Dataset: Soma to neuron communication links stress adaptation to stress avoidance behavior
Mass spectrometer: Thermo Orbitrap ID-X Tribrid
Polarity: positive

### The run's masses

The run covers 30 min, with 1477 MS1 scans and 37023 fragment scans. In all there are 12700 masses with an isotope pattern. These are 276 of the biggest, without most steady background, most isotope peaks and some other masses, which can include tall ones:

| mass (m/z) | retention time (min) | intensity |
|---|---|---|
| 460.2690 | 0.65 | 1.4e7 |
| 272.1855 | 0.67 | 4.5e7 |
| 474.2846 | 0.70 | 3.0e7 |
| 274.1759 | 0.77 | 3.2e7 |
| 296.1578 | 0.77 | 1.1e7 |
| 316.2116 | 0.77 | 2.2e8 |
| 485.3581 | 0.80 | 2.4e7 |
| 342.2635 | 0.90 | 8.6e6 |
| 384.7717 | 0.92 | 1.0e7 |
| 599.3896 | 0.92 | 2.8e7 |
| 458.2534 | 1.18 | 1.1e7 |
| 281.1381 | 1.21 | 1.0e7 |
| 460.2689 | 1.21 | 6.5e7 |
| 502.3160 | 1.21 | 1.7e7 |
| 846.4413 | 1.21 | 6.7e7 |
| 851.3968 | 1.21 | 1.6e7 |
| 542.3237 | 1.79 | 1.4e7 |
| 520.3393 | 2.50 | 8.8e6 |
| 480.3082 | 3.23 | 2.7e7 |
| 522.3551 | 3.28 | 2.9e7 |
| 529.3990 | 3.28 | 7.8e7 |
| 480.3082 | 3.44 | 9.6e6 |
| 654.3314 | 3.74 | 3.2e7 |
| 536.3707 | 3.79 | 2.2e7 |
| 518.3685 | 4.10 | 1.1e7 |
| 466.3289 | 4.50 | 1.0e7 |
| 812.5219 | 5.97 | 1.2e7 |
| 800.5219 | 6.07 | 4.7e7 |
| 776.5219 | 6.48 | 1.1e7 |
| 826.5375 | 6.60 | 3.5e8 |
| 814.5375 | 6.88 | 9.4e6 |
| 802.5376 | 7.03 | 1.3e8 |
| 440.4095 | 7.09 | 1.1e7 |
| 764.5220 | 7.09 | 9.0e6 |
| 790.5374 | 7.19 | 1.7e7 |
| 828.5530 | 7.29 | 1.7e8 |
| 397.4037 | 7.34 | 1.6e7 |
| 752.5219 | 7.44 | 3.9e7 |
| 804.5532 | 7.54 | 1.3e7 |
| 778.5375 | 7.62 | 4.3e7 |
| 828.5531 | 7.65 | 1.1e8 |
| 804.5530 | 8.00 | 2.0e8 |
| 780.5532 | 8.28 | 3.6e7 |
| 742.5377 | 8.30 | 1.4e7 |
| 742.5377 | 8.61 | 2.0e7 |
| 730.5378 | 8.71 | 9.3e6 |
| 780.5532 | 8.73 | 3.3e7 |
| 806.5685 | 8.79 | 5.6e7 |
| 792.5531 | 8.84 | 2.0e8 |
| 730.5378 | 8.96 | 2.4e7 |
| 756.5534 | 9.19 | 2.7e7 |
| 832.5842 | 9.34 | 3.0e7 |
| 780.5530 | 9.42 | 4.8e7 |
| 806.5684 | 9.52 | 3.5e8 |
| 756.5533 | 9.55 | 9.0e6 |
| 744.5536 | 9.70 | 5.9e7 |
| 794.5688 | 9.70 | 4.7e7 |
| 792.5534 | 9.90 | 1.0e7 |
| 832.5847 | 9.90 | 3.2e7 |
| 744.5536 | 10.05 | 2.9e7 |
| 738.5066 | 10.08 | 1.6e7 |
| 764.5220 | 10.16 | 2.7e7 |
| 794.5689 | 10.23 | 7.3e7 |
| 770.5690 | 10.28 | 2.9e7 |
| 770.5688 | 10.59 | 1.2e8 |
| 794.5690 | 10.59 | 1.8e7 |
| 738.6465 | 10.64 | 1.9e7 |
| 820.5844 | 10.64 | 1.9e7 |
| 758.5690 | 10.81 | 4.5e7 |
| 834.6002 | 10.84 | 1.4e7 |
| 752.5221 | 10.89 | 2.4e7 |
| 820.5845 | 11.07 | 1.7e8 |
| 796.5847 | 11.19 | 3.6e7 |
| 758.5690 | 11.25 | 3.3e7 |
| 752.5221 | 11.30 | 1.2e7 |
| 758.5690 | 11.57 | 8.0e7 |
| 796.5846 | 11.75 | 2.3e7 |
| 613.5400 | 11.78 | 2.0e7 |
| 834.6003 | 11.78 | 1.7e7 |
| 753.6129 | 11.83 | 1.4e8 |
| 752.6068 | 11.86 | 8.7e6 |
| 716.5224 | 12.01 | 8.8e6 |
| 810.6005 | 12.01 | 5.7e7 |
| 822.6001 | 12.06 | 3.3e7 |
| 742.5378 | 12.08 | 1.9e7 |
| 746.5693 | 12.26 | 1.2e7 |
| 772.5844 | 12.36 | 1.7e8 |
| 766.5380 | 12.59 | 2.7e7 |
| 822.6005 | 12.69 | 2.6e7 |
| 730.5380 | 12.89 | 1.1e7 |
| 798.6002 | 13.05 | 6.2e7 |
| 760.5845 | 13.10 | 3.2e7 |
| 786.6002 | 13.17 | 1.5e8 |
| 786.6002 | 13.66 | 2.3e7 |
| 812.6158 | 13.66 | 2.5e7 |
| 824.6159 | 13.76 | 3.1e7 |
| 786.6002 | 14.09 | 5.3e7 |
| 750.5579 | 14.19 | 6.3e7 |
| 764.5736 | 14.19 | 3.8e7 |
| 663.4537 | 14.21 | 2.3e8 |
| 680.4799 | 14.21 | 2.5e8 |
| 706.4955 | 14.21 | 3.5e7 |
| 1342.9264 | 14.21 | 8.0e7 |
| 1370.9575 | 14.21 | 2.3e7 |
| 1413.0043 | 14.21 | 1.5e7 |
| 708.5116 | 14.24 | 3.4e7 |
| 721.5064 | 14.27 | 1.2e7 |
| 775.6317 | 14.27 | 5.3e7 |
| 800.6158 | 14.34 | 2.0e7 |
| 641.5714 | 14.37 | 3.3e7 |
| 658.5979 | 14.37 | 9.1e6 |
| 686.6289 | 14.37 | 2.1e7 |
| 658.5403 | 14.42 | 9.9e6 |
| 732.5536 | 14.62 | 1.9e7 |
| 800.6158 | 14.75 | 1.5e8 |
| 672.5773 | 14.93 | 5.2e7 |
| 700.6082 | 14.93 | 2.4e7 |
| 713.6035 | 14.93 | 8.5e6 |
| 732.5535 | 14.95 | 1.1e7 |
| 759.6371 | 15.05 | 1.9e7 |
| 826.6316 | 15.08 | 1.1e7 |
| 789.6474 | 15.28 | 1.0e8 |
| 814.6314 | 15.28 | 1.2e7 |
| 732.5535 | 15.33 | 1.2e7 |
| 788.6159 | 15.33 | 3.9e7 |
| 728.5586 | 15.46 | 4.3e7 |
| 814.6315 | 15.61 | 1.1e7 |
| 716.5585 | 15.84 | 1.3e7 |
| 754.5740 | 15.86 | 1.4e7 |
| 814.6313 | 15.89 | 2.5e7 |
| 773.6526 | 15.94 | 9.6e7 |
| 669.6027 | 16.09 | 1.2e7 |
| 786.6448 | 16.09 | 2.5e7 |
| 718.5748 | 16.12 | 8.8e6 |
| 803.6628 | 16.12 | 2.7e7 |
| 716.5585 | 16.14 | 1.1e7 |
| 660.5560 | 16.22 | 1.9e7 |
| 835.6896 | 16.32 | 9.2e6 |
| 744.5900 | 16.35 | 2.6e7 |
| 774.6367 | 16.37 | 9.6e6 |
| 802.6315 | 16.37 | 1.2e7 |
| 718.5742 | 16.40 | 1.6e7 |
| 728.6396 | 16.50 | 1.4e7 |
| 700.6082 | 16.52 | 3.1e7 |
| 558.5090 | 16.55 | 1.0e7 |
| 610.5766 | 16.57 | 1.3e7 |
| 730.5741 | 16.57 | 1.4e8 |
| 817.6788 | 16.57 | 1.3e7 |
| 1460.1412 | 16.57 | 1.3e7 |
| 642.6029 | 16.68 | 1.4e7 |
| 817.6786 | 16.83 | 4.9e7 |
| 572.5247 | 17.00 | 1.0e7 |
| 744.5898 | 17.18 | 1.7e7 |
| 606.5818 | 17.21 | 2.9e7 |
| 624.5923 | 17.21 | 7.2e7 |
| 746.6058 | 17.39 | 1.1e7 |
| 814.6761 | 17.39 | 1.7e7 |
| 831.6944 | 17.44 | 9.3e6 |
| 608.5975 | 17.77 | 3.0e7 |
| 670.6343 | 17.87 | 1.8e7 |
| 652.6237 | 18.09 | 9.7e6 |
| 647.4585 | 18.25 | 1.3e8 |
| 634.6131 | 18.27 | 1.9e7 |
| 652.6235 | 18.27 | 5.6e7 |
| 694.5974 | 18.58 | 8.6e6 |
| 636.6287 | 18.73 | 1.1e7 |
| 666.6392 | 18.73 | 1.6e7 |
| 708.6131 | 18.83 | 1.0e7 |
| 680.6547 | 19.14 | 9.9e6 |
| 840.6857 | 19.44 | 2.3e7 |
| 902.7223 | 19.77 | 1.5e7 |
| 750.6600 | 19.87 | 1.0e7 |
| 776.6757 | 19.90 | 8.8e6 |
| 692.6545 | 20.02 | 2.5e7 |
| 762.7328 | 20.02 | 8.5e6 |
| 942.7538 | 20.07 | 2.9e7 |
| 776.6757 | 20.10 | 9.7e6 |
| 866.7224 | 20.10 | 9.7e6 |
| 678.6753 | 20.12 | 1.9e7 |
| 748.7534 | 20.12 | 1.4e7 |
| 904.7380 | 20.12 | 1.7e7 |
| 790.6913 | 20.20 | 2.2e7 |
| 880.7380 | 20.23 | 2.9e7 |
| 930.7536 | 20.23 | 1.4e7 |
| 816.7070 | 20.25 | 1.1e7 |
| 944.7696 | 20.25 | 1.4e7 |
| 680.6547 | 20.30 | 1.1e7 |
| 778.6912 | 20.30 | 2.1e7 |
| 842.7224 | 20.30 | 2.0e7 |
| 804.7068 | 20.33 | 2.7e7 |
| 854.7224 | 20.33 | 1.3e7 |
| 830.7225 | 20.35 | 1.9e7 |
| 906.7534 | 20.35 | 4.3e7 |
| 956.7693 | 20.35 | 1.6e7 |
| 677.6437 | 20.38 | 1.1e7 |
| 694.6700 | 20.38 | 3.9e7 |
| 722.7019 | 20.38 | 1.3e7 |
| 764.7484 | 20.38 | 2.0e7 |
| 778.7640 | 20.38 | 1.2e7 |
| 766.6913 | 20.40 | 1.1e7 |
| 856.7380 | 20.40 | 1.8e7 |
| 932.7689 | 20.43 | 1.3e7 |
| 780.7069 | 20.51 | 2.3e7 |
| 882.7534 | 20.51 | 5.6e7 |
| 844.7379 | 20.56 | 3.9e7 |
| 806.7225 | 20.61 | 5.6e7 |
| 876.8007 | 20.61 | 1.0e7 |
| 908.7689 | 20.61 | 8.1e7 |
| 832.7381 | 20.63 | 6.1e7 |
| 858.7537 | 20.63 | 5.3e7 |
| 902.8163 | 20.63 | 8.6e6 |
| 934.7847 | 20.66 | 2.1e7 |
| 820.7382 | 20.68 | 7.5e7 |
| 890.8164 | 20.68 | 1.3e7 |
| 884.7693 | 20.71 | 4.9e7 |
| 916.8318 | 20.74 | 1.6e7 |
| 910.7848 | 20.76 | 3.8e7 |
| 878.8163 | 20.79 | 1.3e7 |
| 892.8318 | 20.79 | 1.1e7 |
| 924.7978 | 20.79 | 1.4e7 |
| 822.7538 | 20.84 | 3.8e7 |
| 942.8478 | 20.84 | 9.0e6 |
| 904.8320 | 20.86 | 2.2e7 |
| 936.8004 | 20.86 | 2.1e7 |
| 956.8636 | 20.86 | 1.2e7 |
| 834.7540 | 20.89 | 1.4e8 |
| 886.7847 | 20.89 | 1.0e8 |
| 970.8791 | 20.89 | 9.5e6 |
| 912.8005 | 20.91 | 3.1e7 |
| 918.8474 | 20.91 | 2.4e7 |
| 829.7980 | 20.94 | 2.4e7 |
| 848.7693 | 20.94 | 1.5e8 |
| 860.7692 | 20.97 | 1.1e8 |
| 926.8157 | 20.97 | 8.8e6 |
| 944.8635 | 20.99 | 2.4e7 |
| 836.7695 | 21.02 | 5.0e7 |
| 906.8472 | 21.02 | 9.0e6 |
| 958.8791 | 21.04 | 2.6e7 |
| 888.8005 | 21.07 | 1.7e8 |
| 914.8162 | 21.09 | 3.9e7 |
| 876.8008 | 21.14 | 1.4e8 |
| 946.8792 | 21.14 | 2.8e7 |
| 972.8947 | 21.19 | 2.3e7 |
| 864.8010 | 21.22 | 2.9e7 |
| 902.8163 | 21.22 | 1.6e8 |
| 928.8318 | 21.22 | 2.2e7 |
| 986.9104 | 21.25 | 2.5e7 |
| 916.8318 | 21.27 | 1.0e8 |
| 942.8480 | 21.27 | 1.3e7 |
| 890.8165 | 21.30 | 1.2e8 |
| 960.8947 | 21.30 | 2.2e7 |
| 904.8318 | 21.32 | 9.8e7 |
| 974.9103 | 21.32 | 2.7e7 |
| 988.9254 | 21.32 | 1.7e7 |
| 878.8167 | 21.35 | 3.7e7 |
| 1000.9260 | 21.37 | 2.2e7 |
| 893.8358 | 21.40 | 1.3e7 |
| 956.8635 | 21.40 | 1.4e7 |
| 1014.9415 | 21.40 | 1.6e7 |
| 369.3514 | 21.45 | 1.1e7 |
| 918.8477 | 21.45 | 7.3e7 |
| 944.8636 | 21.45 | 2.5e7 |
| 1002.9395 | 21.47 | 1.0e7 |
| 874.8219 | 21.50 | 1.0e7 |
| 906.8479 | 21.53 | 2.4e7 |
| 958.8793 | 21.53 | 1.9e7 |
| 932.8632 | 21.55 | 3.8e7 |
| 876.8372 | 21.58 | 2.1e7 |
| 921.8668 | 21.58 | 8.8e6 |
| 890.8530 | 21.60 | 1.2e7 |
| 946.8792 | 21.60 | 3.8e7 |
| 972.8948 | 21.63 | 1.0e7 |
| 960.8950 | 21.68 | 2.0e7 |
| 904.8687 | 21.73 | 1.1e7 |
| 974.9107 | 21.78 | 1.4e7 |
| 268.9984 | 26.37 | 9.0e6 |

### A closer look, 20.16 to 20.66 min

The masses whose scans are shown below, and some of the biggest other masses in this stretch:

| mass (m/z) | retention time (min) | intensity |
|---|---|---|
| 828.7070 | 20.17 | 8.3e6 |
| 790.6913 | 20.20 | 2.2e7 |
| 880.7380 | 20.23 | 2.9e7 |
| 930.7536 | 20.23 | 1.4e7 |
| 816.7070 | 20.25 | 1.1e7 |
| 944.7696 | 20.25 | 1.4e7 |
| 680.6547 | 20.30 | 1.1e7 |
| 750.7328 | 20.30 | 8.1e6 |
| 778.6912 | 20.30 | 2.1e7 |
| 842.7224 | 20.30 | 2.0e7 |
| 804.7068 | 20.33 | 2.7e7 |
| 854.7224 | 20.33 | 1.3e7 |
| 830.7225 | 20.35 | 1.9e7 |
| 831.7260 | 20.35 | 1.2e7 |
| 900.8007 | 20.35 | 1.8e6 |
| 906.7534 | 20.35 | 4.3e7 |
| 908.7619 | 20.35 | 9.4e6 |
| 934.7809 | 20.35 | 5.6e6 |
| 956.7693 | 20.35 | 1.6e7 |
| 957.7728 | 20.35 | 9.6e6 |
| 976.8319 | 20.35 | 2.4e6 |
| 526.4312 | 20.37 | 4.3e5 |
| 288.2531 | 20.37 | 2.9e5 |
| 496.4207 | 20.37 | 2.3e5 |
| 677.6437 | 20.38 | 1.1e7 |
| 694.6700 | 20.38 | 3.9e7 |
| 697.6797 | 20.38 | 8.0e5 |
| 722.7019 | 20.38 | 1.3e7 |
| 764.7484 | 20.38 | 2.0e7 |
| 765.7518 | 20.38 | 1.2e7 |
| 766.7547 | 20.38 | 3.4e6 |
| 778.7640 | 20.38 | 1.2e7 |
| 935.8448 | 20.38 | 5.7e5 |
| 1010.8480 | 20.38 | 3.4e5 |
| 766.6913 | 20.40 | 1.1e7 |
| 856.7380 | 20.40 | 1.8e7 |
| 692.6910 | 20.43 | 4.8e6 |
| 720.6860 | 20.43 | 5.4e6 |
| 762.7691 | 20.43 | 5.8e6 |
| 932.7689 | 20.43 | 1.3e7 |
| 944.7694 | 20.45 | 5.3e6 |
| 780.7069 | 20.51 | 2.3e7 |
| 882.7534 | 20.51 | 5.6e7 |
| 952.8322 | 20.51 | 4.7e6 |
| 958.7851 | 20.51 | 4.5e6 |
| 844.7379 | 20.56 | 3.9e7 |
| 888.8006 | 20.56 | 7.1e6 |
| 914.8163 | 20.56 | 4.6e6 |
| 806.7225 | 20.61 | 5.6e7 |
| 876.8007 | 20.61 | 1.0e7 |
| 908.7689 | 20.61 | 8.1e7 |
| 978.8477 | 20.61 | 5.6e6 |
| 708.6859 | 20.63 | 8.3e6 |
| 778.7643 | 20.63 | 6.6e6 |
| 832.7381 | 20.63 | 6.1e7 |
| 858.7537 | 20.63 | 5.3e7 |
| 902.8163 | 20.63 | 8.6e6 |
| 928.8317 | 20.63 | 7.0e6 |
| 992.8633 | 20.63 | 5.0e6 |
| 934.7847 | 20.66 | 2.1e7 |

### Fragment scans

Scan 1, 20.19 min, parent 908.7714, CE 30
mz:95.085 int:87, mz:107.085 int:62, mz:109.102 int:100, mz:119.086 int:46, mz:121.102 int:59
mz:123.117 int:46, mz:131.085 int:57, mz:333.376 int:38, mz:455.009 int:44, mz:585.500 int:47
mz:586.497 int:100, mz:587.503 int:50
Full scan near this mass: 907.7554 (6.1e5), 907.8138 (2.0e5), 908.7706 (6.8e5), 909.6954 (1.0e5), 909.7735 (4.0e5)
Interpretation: Ion formula C58H102NO6+; adduct and structure open. A better scan would help confirm this.
Assigned peaks: 95.085 = C7H11+ | 107.085 = C8H11+ | 109.102 = C8H13+ | 119.086 = C9H11+ | 121.102 = C9H13+ | 123.117 = C9H15+ | 131.085 = C10H11+ | 587.503 = C38H67O4+

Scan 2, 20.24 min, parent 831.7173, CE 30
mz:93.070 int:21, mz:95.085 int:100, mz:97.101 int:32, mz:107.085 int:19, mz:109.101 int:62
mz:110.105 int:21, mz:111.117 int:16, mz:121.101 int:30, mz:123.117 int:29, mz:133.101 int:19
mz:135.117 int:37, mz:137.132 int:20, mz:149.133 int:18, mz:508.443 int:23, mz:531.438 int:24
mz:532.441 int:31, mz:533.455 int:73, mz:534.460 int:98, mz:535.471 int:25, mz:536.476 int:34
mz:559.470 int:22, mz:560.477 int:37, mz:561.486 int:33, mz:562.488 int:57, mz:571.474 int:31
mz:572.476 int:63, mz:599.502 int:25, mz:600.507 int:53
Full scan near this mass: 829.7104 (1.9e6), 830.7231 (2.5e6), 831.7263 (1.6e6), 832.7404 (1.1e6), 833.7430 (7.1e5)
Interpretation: Tentative composition C51H95N2O6+. This ion alone may not settle the call.
Assigned peaks: 93.070 = C7H9+ | 95.085 = C7H11+ | 97.101 = C7H13+ | 107.085 = C8H11+ | 109.101 = C8H13+ | 111.117 = C8H15+ | 121.101 = C9H13+ | 123.117 = C9H15+ | 133.101 = C10H13+ | 135.117 = C10H15+ | 137.132 = C10H17+ | 149.133 = C11H17+ | 531.438 = C34H59O4+ | 533.455 = C34H61O4+ | 535.471 = C34H63O4+ | 559.470 = C36H63O4+ | 561.486 = C36H65O4+ | 599.502 = C39H67O4+

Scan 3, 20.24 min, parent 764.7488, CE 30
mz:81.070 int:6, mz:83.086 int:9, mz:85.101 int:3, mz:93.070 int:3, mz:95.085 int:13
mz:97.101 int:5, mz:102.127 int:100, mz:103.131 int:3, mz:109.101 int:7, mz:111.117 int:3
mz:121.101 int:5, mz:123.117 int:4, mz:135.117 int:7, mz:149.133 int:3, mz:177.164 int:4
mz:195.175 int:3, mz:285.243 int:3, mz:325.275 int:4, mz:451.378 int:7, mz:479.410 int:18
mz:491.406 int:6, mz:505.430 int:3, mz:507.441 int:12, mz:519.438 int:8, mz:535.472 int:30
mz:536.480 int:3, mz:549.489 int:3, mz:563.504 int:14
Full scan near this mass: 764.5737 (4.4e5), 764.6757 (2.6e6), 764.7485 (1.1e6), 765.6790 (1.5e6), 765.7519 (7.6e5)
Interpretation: Tentative composition C49H98NO4+. The spectrum may be mixed.
Assigned peaks: 81.070 = C6H9+ | 83.086 = C6H11+ | 95.085 = C7H11+ | 97.101 = C7H13+ | 109.101 = C8H13+ | 121.101 = C9H13+ | 123.117 = C9H15+ | 135.117 = C10H15+

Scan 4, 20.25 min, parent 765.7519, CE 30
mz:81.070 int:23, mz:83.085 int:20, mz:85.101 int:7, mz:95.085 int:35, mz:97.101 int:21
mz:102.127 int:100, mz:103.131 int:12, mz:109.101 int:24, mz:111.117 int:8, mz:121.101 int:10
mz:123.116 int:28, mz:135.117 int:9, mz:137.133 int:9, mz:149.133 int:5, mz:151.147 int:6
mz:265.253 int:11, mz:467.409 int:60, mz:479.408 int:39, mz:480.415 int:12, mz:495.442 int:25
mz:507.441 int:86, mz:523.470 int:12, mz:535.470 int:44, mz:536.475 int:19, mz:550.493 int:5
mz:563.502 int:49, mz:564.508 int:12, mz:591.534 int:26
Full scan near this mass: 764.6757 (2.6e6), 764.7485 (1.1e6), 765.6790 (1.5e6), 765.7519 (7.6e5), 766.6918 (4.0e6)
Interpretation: Low-mass fragments fit 135.117 C10H15+, 123.116 C9H15+, 121.101 C9H13+, 111.117 C8H15+, 109.101 C8H13+, 102.127 C6H16N+, 97.101 C7H13+, 95.085 C7H11+, 85.101 C6H13+, 83.085 C6H11+, 81.070 C6H9+. No formula scored well. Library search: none. The spectrum may be mixed.

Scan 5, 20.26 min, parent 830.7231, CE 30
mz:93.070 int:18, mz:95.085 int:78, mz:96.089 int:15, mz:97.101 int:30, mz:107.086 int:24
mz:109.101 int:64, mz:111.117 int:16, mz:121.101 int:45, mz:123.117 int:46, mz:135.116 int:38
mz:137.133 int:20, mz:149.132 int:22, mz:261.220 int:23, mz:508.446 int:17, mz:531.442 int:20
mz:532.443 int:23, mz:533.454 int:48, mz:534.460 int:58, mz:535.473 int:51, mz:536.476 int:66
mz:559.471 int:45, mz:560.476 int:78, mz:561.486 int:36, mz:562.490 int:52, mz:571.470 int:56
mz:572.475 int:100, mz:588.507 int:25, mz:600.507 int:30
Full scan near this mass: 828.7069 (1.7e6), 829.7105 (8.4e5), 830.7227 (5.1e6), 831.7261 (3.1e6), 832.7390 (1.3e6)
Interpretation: [M+NH4]+ of TG 49:4, C52H92O6 (rule-based lipid annotation).
Assigned peaks: 93.070 = C7H9+ | 95.085 = C7H11+ | 97.101 = C7H13+ | 107.086 = C8H11+ | 109.101 = C8H13+ | 111.117 = C8H15+ | 121.101 = C9H13+ | 123.117 = C9H15+ | 135.116 = C10H15+ | 137.133 = C10H17+ | 149.132 = C11H17+ | 261.220 = C18H29O+ | 535.473 = C34H63O4+ | 559.471 = C36H63O4+ | 561.486 = C36H65O4+ | 571.470 = C37H63O4+

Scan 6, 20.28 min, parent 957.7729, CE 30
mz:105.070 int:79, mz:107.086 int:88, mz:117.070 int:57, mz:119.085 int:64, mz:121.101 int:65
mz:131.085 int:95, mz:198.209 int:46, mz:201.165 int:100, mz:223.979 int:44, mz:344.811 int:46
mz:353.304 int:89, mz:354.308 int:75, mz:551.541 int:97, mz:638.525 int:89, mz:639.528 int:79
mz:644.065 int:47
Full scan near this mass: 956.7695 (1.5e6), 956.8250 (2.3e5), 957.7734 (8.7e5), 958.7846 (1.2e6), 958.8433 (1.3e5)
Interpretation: Ion formula C62H102NO6+; adduct and structure open. What was isolated is the M+1 isotope of that ion.

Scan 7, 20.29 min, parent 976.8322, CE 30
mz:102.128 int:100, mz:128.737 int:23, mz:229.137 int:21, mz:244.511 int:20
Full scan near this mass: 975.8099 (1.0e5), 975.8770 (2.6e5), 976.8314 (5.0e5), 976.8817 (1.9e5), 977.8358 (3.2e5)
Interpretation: Tentative composition C63H110NO6+. A better scan would help confirm this.

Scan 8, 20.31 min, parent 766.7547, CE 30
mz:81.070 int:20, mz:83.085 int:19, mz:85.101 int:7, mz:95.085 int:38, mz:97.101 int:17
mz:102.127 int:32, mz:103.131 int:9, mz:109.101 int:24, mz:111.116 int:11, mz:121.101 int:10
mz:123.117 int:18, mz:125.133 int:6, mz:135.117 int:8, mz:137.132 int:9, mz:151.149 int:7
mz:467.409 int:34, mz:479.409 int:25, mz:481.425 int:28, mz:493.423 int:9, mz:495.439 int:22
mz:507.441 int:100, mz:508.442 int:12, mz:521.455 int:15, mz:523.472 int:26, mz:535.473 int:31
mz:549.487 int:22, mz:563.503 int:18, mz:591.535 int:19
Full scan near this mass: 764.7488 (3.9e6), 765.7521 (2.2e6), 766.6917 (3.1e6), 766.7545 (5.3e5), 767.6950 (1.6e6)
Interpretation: Low-mass fragments fit 137.132 C10H17+, 123.117 C9H15+, 121.101 C9H13+, 111.116 C8H15+, 109.101 C8H13+, 102.127 C6H16N+, 97.101 C7H13+, 95.085 C7H11+, 85.101 C6H13+, 83.085 C6H11+, 81.070 C6H9+. No formula scored well. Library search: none. The spectrum may be mixed.

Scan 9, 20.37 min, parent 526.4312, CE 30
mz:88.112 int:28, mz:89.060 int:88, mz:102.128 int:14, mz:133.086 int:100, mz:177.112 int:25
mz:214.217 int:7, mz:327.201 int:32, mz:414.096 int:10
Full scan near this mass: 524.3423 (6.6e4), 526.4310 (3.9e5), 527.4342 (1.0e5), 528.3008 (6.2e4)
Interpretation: Ion formula C27H60NO8+; adduct and structure open.
Assigned peaks: 214.217 = C13H28NO+ | 327.201 = C14H31O8+

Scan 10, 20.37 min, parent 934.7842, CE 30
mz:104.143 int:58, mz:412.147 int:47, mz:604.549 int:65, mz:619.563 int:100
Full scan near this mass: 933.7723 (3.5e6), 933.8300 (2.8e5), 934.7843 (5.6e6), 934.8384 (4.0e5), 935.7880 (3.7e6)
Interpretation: Tentative composition C60H104NO6+. A better scan would help confirm this.

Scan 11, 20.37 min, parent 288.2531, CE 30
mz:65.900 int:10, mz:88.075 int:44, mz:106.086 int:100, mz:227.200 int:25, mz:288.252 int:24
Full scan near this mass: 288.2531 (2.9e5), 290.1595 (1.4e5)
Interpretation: [M+H]+ of C16H33NO3: Lauryl diethanolamide, CCCCCCCCCCCC(=O)N(CCO)CCO, or an isomer much like it.
Assigned peaks: 88.075 = C4H10NO+ | 106.086 = C4H12NO2+ | 227.200 = C14H27O2+ (C2H7NO lost) | 288.252 = C16H34NO3+ precursor
Structure candidates for C16H33NO3 [M+H]+, most likely first: Lauryl diethanolamide, CCCCCCCCCCCC(=O)N(CCO)CCO 16% | other 84%

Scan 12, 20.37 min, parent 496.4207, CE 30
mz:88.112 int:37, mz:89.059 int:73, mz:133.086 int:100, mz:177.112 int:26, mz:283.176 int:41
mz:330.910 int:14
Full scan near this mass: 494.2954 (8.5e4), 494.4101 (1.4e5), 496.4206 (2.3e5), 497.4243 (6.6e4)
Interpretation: Ion formula C26H58NO7+; adduct and structure open.

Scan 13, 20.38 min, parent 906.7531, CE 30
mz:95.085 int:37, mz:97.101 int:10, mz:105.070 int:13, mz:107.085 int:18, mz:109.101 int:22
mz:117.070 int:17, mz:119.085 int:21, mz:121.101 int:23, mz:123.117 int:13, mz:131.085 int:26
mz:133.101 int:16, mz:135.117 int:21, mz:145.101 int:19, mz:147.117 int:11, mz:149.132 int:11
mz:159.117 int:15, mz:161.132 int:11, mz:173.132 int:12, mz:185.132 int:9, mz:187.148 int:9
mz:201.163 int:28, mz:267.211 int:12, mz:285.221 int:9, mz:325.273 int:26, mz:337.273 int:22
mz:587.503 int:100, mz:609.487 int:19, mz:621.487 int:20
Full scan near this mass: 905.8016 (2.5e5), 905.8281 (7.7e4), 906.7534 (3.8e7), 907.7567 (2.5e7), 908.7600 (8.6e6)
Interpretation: [M+NH4]+ of TG 55:8, C58H96O6 (rule-based lipid annotation).
Assigned peaks: 95.085 = C7H11+ | 97.101 = C7H13+ | 105.070 = C8H9+ | 107.085 = C8H11+ | 109.101 = C8H13+ | 117.070 = C9H9+ | 119.085 = C9H11+ | 121.101 = C9H13+ | 123.117 = C9H15+ | 131.085 = C10H11+ | 133.101 = C10H13+ | 135.117 = C10H15+ | 145.101 = C11H13+ | 147.117 = C11H15+ | 149.132 = C11H17+ | 159.117 = C12H15+ | 161.132 = C12H17+ | 173.132 = C13H17+ | 185.132 = C14H17+ | 187.148 = C14H19+ | 201.163 = C15H21+ | 267.211 = C20H27+ | 285.221 = C20H29O+ | 325.273 = C20H37O3+ | 337.273 = C21H37O3+ | 587.503 = C38H67O4+ | 609.487 = C40H65O4+ | 621.487 = C41H65O4+

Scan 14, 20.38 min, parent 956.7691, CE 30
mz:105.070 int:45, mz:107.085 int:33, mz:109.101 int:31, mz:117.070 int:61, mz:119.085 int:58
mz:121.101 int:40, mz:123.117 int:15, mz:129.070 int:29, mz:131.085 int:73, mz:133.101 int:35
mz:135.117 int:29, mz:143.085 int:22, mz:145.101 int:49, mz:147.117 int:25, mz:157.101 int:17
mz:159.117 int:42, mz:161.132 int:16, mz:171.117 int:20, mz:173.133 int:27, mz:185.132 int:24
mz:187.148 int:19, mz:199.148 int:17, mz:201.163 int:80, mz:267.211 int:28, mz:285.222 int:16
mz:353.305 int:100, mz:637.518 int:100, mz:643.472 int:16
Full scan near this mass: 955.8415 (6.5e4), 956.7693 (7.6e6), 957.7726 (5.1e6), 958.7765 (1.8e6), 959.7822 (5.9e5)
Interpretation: Level 3: TG 59:11 | C62H98O6 | [M+NH4]+.
Assigned peaks: 105.070 = C8H9+ | 107.085 = C8H11+ | 109.101 = C8H13+ | 117.070 = C9H9+ | 119.085 = C9H11+ | 121.101 = C9H13+ | 123.117 = C9H15+ | 129.070 = C10H9+ | 131.085 = C10H11+ | 133.101 = C10H13+ | 135.117 = C10H15+ | 143.085 = C11H11+ | 145.101 = C11H13+ | 147.117 = C11H15+ | 157.101 = C12H13+ | 159.117 = C12H15+ | 161.132 = C12H17+ | 171.117 = C13H15+ | 173.133 = C13H17+ | 185.132 = C14H17+ | 187.148 = C14H19+ | 199.148 = C15H19+ | 201.163 = C15H21+ | 267.211 = C20H27+ | 353.305 = C22H41O3+ | 637.518 = C42H69O4+ | 643.472 = C43H63O4+

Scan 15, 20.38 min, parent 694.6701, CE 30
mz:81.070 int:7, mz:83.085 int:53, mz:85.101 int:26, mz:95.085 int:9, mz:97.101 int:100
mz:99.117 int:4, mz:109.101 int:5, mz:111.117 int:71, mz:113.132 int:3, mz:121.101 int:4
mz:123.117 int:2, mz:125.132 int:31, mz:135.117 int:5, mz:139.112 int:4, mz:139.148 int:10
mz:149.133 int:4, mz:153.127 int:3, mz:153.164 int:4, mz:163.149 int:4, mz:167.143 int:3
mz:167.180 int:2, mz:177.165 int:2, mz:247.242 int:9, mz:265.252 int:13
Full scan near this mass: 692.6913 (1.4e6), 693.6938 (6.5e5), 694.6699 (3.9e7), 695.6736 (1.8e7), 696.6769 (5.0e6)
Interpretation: Ion formula C44H88NO4+; adduct and structure open.
Assigned peaks: 81.070 = C6H9+ | 83.085 = C6H11+ | 85.101 = C6H13+ | 95.085 = C7H11+ | 97.101 = C7H13+ | 109.101 = C8H13+ | 111.117 = C8H15+ | 125.132 = C9H17+ | 135.117 = C10H15+ | 139.148 = C10H19+ | 153.164 = C11H21+ | 247.242 = C18H31+ | 265.252 = C18H33O+

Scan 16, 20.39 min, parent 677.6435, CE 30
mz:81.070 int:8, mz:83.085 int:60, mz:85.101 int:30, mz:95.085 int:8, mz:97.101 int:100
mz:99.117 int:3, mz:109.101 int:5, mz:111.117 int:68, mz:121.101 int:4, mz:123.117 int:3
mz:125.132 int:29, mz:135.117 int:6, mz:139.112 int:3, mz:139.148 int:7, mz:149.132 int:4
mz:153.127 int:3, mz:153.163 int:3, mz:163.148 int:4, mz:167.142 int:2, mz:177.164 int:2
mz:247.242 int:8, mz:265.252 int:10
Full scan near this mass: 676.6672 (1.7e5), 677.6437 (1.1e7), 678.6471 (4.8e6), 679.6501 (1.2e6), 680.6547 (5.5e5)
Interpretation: Tentative composition C44H85O4+.
Assigned peaks: 81.070 = C6H9+ | 83.085 = C6H11+ | 85.101 = C6H13+ | 95.085 = C7H11+ | 97.101 = C7H13+ | 109.101 = C8H13+ | 111.117 = C8H15+ | 125.132 = C9H17+ | 135.117 = C10H15+ | 139.148 = C10H19+ | 149.132 = C11H17+ | 247.242 = C18H31+ | 265.252 = C18H33O+

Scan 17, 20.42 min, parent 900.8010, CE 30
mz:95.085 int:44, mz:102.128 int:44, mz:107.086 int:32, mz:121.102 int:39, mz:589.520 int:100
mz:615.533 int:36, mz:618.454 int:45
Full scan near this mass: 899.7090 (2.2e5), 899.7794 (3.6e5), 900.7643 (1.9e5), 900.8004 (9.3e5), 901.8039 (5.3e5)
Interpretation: Ion formula C57H106NO6+; adduct and structure open.
Assigned peaks: 95.085 = C7H11+ | 107.086 = C8H11+ | 589.520 = C38H69O4+ | 615.533 = C40H71O4+

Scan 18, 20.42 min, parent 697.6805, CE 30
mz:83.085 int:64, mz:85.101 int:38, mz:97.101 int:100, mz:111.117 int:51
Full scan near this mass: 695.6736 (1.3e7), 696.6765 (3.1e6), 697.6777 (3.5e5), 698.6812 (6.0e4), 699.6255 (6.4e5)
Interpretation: Ion formula C43H89N2O4+; adduct and structure open. This ion alone may not settle the call.
Assigned peaks: 83.085 = C6H11+ | 85.101 = C6H13+ | 97.101 = C7H13+ | 111.117 = C8H15+

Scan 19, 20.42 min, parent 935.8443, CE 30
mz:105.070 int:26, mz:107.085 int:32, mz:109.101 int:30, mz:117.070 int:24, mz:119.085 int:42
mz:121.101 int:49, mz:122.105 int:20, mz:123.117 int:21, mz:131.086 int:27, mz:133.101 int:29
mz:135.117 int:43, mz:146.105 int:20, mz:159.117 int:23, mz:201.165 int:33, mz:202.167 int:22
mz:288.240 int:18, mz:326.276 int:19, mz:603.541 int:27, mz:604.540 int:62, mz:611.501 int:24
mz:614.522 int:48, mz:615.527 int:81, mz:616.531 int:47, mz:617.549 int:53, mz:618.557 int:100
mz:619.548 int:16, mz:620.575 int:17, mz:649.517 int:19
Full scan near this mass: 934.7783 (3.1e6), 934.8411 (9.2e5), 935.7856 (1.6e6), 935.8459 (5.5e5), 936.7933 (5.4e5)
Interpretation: Low-mass fragments fit 159.117 C12H15+, 135.117 C10H15+, 133.101 C10H13+, 123.117 C9H15+, 121.101 C9H13+, 119.085 C9H11+, 117.070 C9H9+, 109.101 C8H13+, 107.085 C8H11+, 105.070 C8H9+. No formula scored well. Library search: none. The spectrum may be mixed.

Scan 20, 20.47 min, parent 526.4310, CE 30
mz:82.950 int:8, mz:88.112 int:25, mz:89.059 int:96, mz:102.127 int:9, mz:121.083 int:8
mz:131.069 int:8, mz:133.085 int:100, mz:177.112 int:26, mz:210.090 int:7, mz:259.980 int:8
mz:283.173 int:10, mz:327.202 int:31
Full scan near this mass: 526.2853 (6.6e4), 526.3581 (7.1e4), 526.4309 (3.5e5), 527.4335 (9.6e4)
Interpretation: Ion formula C27H60NO8+; adduct and structure open.
Assigned peaks: 131.069 = C6H11O3+

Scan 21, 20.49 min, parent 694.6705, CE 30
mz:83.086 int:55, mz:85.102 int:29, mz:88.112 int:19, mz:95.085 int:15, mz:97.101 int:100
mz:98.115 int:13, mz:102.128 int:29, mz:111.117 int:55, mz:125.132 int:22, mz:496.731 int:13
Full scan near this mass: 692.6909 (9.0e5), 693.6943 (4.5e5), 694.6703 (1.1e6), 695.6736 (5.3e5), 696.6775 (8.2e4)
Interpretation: Ion formula C44H88NO4+; adduct and structure open.
Assigned peaks: 83.086 = C6H11+ | 85.102 = C6H13+ | 95.085 = C7H11+ | 97.101 = C7H13+ | 111.117 = C8H15+ | 125.132 = C9H17+

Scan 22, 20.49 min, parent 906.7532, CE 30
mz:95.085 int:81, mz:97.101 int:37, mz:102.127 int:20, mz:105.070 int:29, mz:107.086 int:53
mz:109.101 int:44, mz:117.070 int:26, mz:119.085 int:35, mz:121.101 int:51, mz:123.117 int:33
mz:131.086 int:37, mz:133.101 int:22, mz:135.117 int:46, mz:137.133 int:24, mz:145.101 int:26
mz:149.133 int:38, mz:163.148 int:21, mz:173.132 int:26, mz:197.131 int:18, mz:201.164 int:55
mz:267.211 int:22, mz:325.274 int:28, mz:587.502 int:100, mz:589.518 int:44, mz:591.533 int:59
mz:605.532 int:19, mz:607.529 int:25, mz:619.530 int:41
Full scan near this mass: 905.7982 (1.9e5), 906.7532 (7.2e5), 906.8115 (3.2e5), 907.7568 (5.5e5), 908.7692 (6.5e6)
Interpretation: Ion formula C58H100NO6+; adduct and structure open.
Assigned peaks: 95.085 = C7H11+ | 97.101 = C7H13+ | 105.070 = C8H9+ | 107.086 = C8H11+ | 109.101 = C8H13+ | 117.070 = C9H9+ | 119.085 = C9H11+ | 121.101 = C9H13+ | 123.117 = C9H15+ | 131.086 = C10H11+ | 133.101 = C10H13+ | 135.117 = C10H15+ | 137.133 = C10H17+ | 145.101 = C11H13+ | 149.133 = C11H17+ | 163.148 = C12H19+ | 173.132 = C13H17+ | 197.131 = C15H17+ | 201.164 = C15H21+ | 587.502 = C38H67O4+ | 589.518 = C38H69O4+ | 591.533 = C38H71O4+ | 607.529 = C38H71O5+

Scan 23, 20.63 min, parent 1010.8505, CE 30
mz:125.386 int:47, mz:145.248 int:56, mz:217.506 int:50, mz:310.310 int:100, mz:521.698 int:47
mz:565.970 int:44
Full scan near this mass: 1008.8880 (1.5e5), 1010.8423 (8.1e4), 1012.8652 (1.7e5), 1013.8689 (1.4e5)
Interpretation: Ion C60H117NO8P+, likely [M+H]+ of C60H116NO8P; structure open. Some main peaks are unassigned, so the spectrum may be mixed.

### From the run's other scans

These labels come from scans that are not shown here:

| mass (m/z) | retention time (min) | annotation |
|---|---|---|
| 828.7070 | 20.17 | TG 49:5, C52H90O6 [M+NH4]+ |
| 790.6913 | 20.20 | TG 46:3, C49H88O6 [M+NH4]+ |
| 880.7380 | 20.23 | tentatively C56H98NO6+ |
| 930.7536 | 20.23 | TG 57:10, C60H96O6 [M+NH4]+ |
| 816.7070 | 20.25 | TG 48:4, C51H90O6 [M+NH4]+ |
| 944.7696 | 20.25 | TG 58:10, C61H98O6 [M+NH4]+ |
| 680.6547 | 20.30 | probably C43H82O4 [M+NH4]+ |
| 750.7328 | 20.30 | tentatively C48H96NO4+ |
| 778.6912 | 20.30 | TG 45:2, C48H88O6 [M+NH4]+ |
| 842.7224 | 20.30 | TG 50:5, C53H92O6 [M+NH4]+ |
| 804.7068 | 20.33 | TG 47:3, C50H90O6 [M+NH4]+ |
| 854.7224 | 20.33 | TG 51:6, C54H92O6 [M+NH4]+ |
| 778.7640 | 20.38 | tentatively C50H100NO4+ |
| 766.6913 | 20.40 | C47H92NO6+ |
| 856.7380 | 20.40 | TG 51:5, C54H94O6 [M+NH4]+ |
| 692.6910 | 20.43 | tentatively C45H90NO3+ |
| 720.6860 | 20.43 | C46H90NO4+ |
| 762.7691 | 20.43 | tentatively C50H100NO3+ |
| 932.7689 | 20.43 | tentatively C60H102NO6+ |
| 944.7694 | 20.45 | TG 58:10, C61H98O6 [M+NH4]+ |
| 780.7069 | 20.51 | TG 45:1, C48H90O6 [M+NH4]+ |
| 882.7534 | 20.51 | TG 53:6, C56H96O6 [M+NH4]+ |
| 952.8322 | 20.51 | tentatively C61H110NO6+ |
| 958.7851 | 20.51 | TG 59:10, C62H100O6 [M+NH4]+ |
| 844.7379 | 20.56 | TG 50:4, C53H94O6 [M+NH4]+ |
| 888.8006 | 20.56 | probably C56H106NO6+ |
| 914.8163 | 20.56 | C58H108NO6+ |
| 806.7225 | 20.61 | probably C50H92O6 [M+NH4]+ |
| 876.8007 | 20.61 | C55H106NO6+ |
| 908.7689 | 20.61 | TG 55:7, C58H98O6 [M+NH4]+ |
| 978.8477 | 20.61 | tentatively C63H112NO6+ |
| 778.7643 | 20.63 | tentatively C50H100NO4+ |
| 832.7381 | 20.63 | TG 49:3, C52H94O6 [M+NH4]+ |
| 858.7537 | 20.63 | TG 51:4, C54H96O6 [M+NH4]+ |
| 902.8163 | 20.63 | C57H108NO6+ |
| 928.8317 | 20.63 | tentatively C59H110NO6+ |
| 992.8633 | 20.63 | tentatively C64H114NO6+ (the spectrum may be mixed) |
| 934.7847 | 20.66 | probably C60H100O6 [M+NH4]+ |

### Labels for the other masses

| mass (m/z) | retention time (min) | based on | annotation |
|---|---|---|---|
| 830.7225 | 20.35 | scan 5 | TG 49:4, C52H92O6 [M+NH4]+ |
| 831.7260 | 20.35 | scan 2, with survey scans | probably an isotope peak of 830.7225, and not the ion that its scan alone suggests |
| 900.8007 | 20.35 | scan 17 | C57H106NO6+ |
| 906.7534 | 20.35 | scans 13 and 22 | TG 55:8, C58H96O6 [M+NH4]+ |
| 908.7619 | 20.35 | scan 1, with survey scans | probably an isotope peak of 906.7534, and not the ion that its scan alone suggests |
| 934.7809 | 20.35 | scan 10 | tentatively C60H104NO6+ |
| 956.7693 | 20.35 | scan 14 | TG 59:11, C62H98O6 [M+NH4]+ |
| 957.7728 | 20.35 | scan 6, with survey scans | probably an isotope peak of 956.7693 |
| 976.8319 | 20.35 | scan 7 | tentatively C63H110NO6+ |
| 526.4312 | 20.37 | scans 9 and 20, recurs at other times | C27H60NO8+ (perhaps background, or a peak's tail) |
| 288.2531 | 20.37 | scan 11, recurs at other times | Lauryl diethanolamide or an isomer, C16H33NO3 [M+H]+, usually a lab contaminant (perhaps background, or a peak's tail) |
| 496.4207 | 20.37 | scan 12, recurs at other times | C26H58NO7+ (perhaps background, or a peak's tail) |
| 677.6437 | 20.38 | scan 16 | tentatively C44H85O4+ |
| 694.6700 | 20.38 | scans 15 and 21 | C44H88NO4+ |
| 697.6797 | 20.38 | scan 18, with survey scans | probably an isotope peak of 694.6700, and not the ion that its scan alone suggests |
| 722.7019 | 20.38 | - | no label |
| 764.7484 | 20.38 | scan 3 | tentatively C49H98NO4+ (the spectrum may be mixed) |
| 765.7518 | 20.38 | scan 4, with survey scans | probably an isotope peak of 764.7484 |
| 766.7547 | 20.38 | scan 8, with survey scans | probably an isotope peak of 764.7484 |
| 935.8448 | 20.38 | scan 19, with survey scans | probably an isotope peak of 934.8408 |
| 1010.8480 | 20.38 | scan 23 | probably C60H116NO8P [M+H]+ (the spectrum may be mixed) |
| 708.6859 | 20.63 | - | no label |